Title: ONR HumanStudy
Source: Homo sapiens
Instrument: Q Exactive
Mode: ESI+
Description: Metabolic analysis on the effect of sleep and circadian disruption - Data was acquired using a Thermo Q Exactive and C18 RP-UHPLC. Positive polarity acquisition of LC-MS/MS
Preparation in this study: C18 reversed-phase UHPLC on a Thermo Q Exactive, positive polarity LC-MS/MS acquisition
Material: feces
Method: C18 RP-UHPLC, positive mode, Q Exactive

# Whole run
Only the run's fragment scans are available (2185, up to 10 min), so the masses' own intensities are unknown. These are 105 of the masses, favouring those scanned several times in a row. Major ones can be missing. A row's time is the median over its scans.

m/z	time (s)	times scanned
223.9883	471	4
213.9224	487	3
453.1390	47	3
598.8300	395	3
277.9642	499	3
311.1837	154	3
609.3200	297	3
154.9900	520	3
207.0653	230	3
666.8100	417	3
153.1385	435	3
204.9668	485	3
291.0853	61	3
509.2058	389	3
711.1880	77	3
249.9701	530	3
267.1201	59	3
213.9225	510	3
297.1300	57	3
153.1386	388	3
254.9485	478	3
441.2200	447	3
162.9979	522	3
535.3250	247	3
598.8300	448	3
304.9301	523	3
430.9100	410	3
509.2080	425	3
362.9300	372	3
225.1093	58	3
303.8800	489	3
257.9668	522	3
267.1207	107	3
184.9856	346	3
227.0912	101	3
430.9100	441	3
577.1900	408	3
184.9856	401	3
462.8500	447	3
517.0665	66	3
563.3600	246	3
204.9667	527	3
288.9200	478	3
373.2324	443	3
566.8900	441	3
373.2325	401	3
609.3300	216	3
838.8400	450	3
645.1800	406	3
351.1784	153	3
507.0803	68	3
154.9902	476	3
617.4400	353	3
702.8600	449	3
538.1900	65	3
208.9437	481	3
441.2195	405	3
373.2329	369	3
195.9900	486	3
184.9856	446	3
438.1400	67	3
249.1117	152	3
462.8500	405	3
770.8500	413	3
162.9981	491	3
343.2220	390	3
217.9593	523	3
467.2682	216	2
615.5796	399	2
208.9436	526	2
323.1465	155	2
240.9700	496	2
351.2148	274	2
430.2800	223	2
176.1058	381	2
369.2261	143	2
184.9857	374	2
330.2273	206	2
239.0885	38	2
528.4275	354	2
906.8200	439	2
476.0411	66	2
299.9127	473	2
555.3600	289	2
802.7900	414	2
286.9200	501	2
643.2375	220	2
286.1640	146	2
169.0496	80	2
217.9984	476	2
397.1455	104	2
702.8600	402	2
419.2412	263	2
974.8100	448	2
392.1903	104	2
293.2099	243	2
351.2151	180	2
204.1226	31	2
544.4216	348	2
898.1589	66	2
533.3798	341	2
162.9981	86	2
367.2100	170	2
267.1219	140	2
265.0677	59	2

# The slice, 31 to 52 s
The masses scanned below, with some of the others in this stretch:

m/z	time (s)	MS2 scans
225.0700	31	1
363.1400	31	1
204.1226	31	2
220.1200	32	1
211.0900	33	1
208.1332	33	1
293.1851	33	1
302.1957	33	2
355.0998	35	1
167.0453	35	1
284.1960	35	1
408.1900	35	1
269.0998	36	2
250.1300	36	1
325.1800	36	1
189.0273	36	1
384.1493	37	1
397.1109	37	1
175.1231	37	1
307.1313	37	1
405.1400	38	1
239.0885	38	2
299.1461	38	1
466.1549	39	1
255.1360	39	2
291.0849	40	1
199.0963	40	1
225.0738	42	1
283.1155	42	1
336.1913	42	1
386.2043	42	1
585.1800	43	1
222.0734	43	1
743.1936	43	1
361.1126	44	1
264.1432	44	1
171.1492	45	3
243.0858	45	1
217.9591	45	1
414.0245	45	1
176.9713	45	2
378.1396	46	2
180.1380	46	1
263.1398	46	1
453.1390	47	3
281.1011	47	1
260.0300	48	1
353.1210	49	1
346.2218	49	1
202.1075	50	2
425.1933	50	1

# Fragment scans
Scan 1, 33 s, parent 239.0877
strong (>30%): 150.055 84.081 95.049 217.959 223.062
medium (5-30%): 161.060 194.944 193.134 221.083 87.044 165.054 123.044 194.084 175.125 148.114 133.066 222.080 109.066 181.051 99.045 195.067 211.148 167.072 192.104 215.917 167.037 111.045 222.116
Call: Fragments with one fitting formula: 111.045 C6H7O2+, 109.066 C7H9O+, 99.045 C5H7O2+, 87.044 C4H7O2+. Formula: undetermined. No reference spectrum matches.

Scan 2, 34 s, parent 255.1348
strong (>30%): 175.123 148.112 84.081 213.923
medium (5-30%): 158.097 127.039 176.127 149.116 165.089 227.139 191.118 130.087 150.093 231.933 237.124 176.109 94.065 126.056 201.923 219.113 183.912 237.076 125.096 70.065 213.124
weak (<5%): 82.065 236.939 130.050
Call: Tentatively pyrraline, NC(CCCCn1c(C=O)ccc1CO)C(=O)O (C12H18N2O4, [M+H]+). Estimated probability 0.65.
Assigned peaks:
- 70.065 C4H8N+ (loss of C8H11NO4)
- 82.065 C5H8N+ (loss of C7H11NO4)
- 84.081 C5H10N+ (loss of C7H9NO4)
- 94.065 C6H8N+ (loss of C6H11NO4)
- 127.039 C6H7O3+ (loss of C6H12N2O)
- 130.050 C5H8NO3+ (loss of C7H11NO)
- 130.087 C6H12NO2+ (loss of C6H7NO2)
- 148.112 C10H14N+ (loss of C2H5NO4)
- 158.097 C11H12N+
- 175.123 C11H15N2+ (loss of CH4O4)
- 191.118 C11H15N2O+ (loss of CH2O2 + H2O)
- 213.124 C10H17N2O3+ (loss of C2H2O)
- 219.113 C12H15N2O2+ (loss of 2 H2O)
- 227.139 C11H19N2O3+ (loss of CO)
- 237.124 C12H17N2O3+ (loss of H2O)
Candidates for C12H18N2O4 [M+H]+, with the chance of each:
- pyrraline, NC(CCCCn1c(C=O)ccc1CO)C(=O)O 0.65
- not listed 0.35

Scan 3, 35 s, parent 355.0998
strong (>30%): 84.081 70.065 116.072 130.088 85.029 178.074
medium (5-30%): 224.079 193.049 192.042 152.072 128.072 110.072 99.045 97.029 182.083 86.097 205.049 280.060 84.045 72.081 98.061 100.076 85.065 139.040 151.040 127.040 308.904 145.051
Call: Neutral losses: C6H10O5 to 193.049. Fragments with one fitting formula: 128.072 C6H10NO2+, 116.072 C5H10NO2+, 99.045 C5H7O2+, 86.097 C5H12N+, 85.029 C4H5O2+, 84.081 C5H10N+, 84.045 C4H6NO+, 72.081 C4H10N+, 70.065 C4H8N+. Formula: undetermined. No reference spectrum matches.

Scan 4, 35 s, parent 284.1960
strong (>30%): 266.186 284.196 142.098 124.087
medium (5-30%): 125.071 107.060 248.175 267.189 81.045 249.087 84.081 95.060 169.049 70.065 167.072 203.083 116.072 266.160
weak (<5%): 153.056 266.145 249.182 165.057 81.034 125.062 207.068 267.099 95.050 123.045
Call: C14H26N3O3+; most likely C14H25N3O3 as [M+H]+. No structure assigned. Estimated probability 0.88.
Assigned peaks:
- 70.065 C4H8N+
- 81.045 C4H5N2+
- 84.081 C5H10N+
- 95.060 C5H7N2+ (loss of C9H19NO3)
- 107.060 C6H7N2+ (loss of C8H19NO3)
- 116.072 C5H10NO2+ (loss of C9H16N2O)
- 124.087 C6H10N3+ (loss of C8H16O3)
- 125.071 C6H9N2O+ (loss of C8H17NO2)
- 142.098 C6H12N3O+ (loss of C8H14O2)
- 248.175 C14H22N3O+ (loss of 2 H2O)
- 266.186 C14H24N3O2+ (loss of H2O)
- 284.196 C14H26N3O3+ (precursor)
Candidates for C14H25N3O3 [M+H]+, with the chance of each:
- CCCCCC(O)CC(=O)NC(CO)Cc1cnc[nH]1 (in silico) 0.06
- O=C(CCCCCCCO)NC(CO)Cc1cnc[nH]1 (in silico) 0.03
- CCC(O)CCCCC(=O)NC(CO)Cc1cnc[nH]1 (in silico) 0.03
- not listed 0.88

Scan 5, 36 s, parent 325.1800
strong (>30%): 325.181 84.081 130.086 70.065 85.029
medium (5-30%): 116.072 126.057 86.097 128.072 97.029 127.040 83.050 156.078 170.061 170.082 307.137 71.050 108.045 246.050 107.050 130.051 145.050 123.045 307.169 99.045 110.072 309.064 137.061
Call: Fragments with one fitting formula: 128.072 C6H10NO2+, 123.045 C7H7O2+, 116.072 C5H10NO2+, 107.050 C7H7O+, 99.045 C5H7O2+, 86.097 C5H12N+, 85.029 C4H5O2+, 84.081 C5H10N+, 70.065 C4H8N+. Formula: undetermined. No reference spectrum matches.

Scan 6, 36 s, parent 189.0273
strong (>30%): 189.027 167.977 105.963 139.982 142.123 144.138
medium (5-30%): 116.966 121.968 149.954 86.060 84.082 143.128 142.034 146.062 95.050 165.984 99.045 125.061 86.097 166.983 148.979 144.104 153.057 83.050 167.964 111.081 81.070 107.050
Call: Ion formula C7H6N2NaO3+; adduct and structure open. This ion alone may not settle the call. Much of the strong signal is not assigned to this ion.

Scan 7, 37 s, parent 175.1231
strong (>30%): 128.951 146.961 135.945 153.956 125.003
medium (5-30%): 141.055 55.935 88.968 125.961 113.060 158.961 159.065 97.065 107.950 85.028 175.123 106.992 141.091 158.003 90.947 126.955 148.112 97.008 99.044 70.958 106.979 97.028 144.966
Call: Best ion formula, uncertain: C11H15N2+. This spectrum alone may not be enough to confirm it. Much of the strong signal is not assigned to this ion.

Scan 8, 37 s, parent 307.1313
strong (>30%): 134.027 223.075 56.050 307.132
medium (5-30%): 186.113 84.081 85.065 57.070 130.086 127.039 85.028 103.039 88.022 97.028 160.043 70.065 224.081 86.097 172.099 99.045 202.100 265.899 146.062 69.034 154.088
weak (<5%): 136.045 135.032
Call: Likely CCCCC(=O)NC(CCSCC(N)C(=O)O)C(=O)O or a close isomer (C12H22N2O5S, [M+H]+). Estimated probability 0.83. Class: Carboxylic acids and derivatives.
Assigned peaks:
- 56.050 C3H6N+
- 57.070 C4H9+
- 69.034 C4H5O+
- 70.065 C4H8N+
- 84.081 C5H10N+
- 85.028 C4H5O2+
- 85.065 C5H9O+
- 86.097 C5H12N+
- 88.022 C3H6NS+
- 97.028 C5H5O2+
- 99.045 C5H7O2+
- 103.039 C4H7O3+
- 127.039 C6H7O3+ (loss of C6H16N2O2S)
- 130.086 C6H12NO2+ (loss of C6H11NO3S)
- 134.027 C4H8NO2S+ (loss of C8H15NO3)
- 146.062 C6H12NOS+ (loss of C6H11NO4)
- 160.043 C6H10NO2S+ (loss of C6H13NO3)
- 186.113 C9H16NO3+ (loss of C3H7NO2S)
- 223.075 C7H15N2O4S+ (loss of C5H8O)
- 307.132 C12H23N2O5S+ (precursor)
Candidates for C12H22N2O5S [M+H]+, with the chance of each:
- CCCCC(=O)NC(CCSCC(N)C(=O)O)C(=O)O 0.29
- not listed 0.71

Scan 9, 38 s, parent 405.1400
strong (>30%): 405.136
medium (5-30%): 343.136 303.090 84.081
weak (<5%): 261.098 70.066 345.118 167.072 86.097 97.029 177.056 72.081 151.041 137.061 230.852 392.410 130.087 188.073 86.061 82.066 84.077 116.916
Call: Neutral losses: C2H4O2 to 345.118. Fragments with one fitting formula: 130.087 C6H12NO2+, 86.097 C5H12N+, 86.061 C4H8NO+, 84.081 C5H10N+, 82.066 C5H8N+, 72.081 C4H10N+, 70.066 C4H8N+. Formula candidates: C18H21N4O7+ 0.17. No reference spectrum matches.

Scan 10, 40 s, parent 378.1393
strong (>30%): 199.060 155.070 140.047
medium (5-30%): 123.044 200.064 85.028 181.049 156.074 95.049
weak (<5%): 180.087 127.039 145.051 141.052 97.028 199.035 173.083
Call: Glucosyringic acid, COc1cc(C(=O)O)cc(OC)c1OC1OC(CO)C(O)C(O)C1O or a close isomer (C15H20O10, [M+NH4]+). Estimated probability 0.94. Class: Tannins.
Assigned peaks:
- 85.028 C4H5O2+
- 95.049 C6H7O+
- 123.044 C7H7O2+
- 127.039 C6H7O3+
- 155.070 C8H11O3+
- 180.087 C6H14NO5+ (loss of C9H10O5)
- 181.049 C9H9O4+ (loss of C6H15NO6)
- 199.060 C9H11O5+ (loss of C6H13NO5)
Candidates for C15H20O10 [M+NH4]+, with the chance of each:
- Glucosyringic acid, COc1cc(C(=O)O)cc(OC)c1OC1OC(CO)C(O)C(O)C1O 0.40
- Benzoic acid + 1O, 2MeO, O-Hex, COc1cc(C(=O)OC2OC(CO)C(O)C(O)C2O)cc(OC)c1O 0.12
- not listed 0.48

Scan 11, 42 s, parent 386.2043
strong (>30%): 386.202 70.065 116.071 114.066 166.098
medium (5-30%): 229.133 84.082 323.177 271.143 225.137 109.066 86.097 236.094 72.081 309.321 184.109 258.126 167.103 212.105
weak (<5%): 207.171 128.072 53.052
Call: Best ion formula, uncertain: C16H28N5O6+. Estimated probability 0.70. Class: Carboxylic acids and derivatives.
Assigned peaks:
- 70.065 C4H8N+
- 72.081 C4H10N+
- 84.082 C5H10N+
- 86.097 C5H12N+
- 109.066 C7H9O+
- 114.066 C4H8N3O+
- 116.071 C5H10NO2+
- 128.072 C6H10NO2+
- 166.098 C8H12N3O+
- 207.171 C9H23N2O3+ (loss of C7H5N3O3)
- 225.137 C15H17N2+
- 229.133 C14H17N2O+
- 258.126 C14H16N3O2+
- 386.202 C16H28N5O6+ (precursor)

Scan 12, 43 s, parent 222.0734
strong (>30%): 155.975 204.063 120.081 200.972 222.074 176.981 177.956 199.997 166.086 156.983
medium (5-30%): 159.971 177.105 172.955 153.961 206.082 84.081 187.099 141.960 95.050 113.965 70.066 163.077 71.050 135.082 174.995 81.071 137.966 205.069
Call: Best ion formula, uncertain: C9H13NNaO4+. Much of the strong signal is not assigned to this ion.

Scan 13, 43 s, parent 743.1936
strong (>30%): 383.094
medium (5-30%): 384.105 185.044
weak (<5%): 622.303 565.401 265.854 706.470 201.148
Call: Best ion formula, uncertain: C30H40NaO20+. Estimated probability 0.90.
Assigned peaks:
- 185.044 C8H9O5+

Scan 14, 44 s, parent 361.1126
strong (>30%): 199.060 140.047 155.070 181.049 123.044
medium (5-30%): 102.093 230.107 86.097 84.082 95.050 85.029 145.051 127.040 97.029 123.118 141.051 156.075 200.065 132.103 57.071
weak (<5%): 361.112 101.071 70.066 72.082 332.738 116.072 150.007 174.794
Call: Appears at about the same time as scan 10, and together they fit one molecule, C15H20O10, as [M+NH4]+ there and [M+H]+ here. From this scan alone: Neutral losses: C6H10O5 to 199.060, C6H12O6 to 181.049. Fragments with one fitting formula: 132.103 C6H14NO2+, 123.118 C9H15+, 102.093 C5H12NO+, 95.050 C6H7O+, 86.097 C5H12N+, 85.029 C4H5O2+, 84.082 C5H10N+, 57.071 C4H9+. Formula: undetermined. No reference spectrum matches.

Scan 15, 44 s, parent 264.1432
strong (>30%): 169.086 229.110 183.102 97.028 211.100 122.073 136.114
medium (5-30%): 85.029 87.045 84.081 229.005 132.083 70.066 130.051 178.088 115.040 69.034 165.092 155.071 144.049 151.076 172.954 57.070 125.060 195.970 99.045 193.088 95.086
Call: Ion formula C11H22NO6+; adduct and structure open. This scan alone may not settle the call. Estimated probability 0.96.
Assigned peaks:
- 57.070 C4H9+
- 69.034 C4H5O+ (loss of C7H17NO5)
- 85.029 C4H5O2+ (loss of C7H17NO4)
- 87.045 C4H7O2+ (loss of C7H15NO4)
- 95.086 C7H11+ (loss of C4H11NO6)
- 97.028 C5H5O2+
- 99.045 C5H7O2+ (loss of C6H15NO4)
- 115.040 C5H7O3+ (loss of C6H15NO3)
- 125.060 C7H9O2+
- 151.076 C9H11O2+
- 155.071 C8H11O3+
- 165.092 C10H13O2+
- 169.086 C9H13O3+
- 183.102 C10H15O3+

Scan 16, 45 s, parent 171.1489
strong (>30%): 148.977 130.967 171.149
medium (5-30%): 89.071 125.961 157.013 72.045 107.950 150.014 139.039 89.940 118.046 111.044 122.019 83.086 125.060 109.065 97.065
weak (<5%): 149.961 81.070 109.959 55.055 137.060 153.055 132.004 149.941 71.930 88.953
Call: Best ion formula, uncertain: C9H19N2O+. Much of the strong signal is not assigned to this ion.

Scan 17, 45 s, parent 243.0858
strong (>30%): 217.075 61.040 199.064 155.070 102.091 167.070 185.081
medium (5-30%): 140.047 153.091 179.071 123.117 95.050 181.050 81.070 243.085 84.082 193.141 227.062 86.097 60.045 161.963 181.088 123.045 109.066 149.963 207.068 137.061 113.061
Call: Neutral losses: CH2O2 + H2O to 179.071. Fragments with one fitting formula: 113.061 C6H9O2+, 109.066 C7H9O+, 95.050 C6H7O+, 84.082 C5H10N+, 81.070 C6H9+, 60.045 C2H6NO+. Formula: undetermined. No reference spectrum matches.

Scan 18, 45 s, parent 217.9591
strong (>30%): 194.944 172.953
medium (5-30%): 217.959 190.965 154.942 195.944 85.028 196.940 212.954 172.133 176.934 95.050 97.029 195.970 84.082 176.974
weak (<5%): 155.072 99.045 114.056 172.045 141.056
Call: Probably not a sample metabolite as such: iron adduct ion, FeC8H6N2S+. Estimated probability 0.87.

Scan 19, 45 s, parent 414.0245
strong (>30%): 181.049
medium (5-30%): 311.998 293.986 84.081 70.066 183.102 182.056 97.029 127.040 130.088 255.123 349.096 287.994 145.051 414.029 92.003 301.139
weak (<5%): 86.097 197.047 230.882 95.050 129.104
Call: Fragments with one fitting formula: 130.088 C6H12NO2+, 84.081 C5H10N+, 70.066 C4H8N+. Formula candidates: C16H15BrF2N3O3+ 0.30. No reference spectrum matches.

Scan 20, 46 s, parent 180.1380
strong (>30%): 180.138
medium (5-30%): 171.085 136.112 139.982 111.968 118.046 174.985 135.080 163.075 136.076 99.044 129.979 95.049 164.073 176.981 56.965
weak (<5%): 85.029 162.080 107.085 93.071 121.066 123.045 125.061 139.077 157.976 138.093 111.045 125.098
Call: Best ion formula, uncertain: C11H18NO+.

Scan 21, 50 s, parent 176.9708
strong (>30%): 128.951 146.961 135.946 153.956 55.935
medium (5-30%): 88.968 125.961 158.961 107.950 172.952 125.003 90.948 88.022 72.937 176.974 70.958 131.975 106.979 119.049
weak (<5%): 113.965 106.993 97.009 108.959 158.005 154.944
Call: Reads as inorganic or metal-containing ion. Estimated probability 0.80.

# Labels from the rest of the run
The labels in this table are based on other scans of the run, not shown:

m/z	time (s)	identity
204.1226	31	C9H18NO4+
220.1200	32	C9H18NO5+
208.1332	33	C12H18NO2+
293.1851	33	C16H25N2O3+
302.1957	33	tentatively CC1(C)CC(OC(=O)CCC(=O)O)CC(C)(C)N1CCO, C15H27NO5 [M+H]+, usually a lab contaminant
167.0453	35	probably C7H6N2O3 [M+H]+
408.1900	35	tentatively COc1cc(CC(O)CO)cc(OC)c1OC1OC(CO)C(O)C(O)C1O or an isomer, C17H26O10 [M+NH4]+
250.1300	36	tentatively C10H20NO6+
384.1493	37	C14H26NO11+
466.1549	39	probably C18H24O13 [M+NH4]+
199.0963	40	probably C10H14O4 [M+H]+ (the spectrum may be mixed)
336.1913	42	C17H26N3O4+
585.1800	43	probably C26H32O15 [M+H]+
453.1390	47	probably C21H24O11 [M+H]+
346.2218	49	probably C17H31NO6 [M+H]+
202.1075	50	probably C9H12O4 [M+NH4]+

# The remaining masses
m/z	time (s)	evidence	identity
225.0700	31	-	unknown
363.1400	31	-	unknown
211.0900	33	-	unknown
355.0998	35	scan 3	unknown
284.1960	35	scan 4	probably C14H25N3O3 [M+H]+
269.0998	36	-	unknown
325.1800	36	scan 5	unknown
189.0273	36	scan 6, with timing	probably [M+Na]+ of the molecule that gives 167.0453 (C7H6N2O3)
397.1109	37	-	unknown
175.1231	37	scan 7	tentatively C11H15N2+ (the spectrum may be mixed)
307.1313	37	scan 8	likely CCCCC(=O)NC(CCSCC(N)C(=O)O)C(=O)O or an isomer, C12H22N2O5S [M+H]+
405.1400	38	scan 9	unknown
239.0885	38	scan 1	unknown
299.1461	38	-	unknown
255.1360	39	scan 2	tentatively pyrraline, C12H18N2O4 [M+H]+
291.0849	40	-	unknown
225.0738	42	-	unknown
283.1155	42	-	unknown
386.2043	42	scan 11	tentatively C16H28N5O6+
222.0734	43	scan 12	tentatively C9H13NNaO4+ (the spectrum may be mixed)
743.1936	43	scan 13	tentatively C30H40NaO20+
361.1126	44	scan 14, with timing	probably [M+H]+ of the molecule that gives 378.1396 (Glucosyringic acid or an isomer)
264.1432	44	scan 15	probably C11H22NO6+
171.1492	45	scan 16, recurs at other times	tentatively C9H19N2O+ (the spectrum may be mixed) (perhaps background, or a peak's tail)
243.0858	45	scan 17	unknown
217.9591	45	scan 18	probably an iron adduct ion
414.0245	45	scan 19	unknown
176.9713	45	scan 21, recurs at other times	probably an inorganic or metal-containing ion (perhaps background, or a peak's tail)
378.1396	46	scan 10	Glucosyringic acid or an isomer, C15H20O10 [M+NH4]+
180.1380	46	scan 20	tentatively C11H18NO+
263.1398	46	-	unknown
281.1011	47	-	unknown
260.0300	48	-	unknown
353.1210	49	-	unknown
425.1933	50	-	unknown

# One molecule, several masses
- At 35 s, 2 masses probably come from one molecule, C7H6N2O3: 167.0453 [M+H]+ and 189.0273 [M+Na]+.
- At 46 s, 2 masses probably come from one molecule, Glucosyringic acid or an isomer (C15H20O10): 378.1396 [M+NH4]+ and 361.1126 [M+H]+.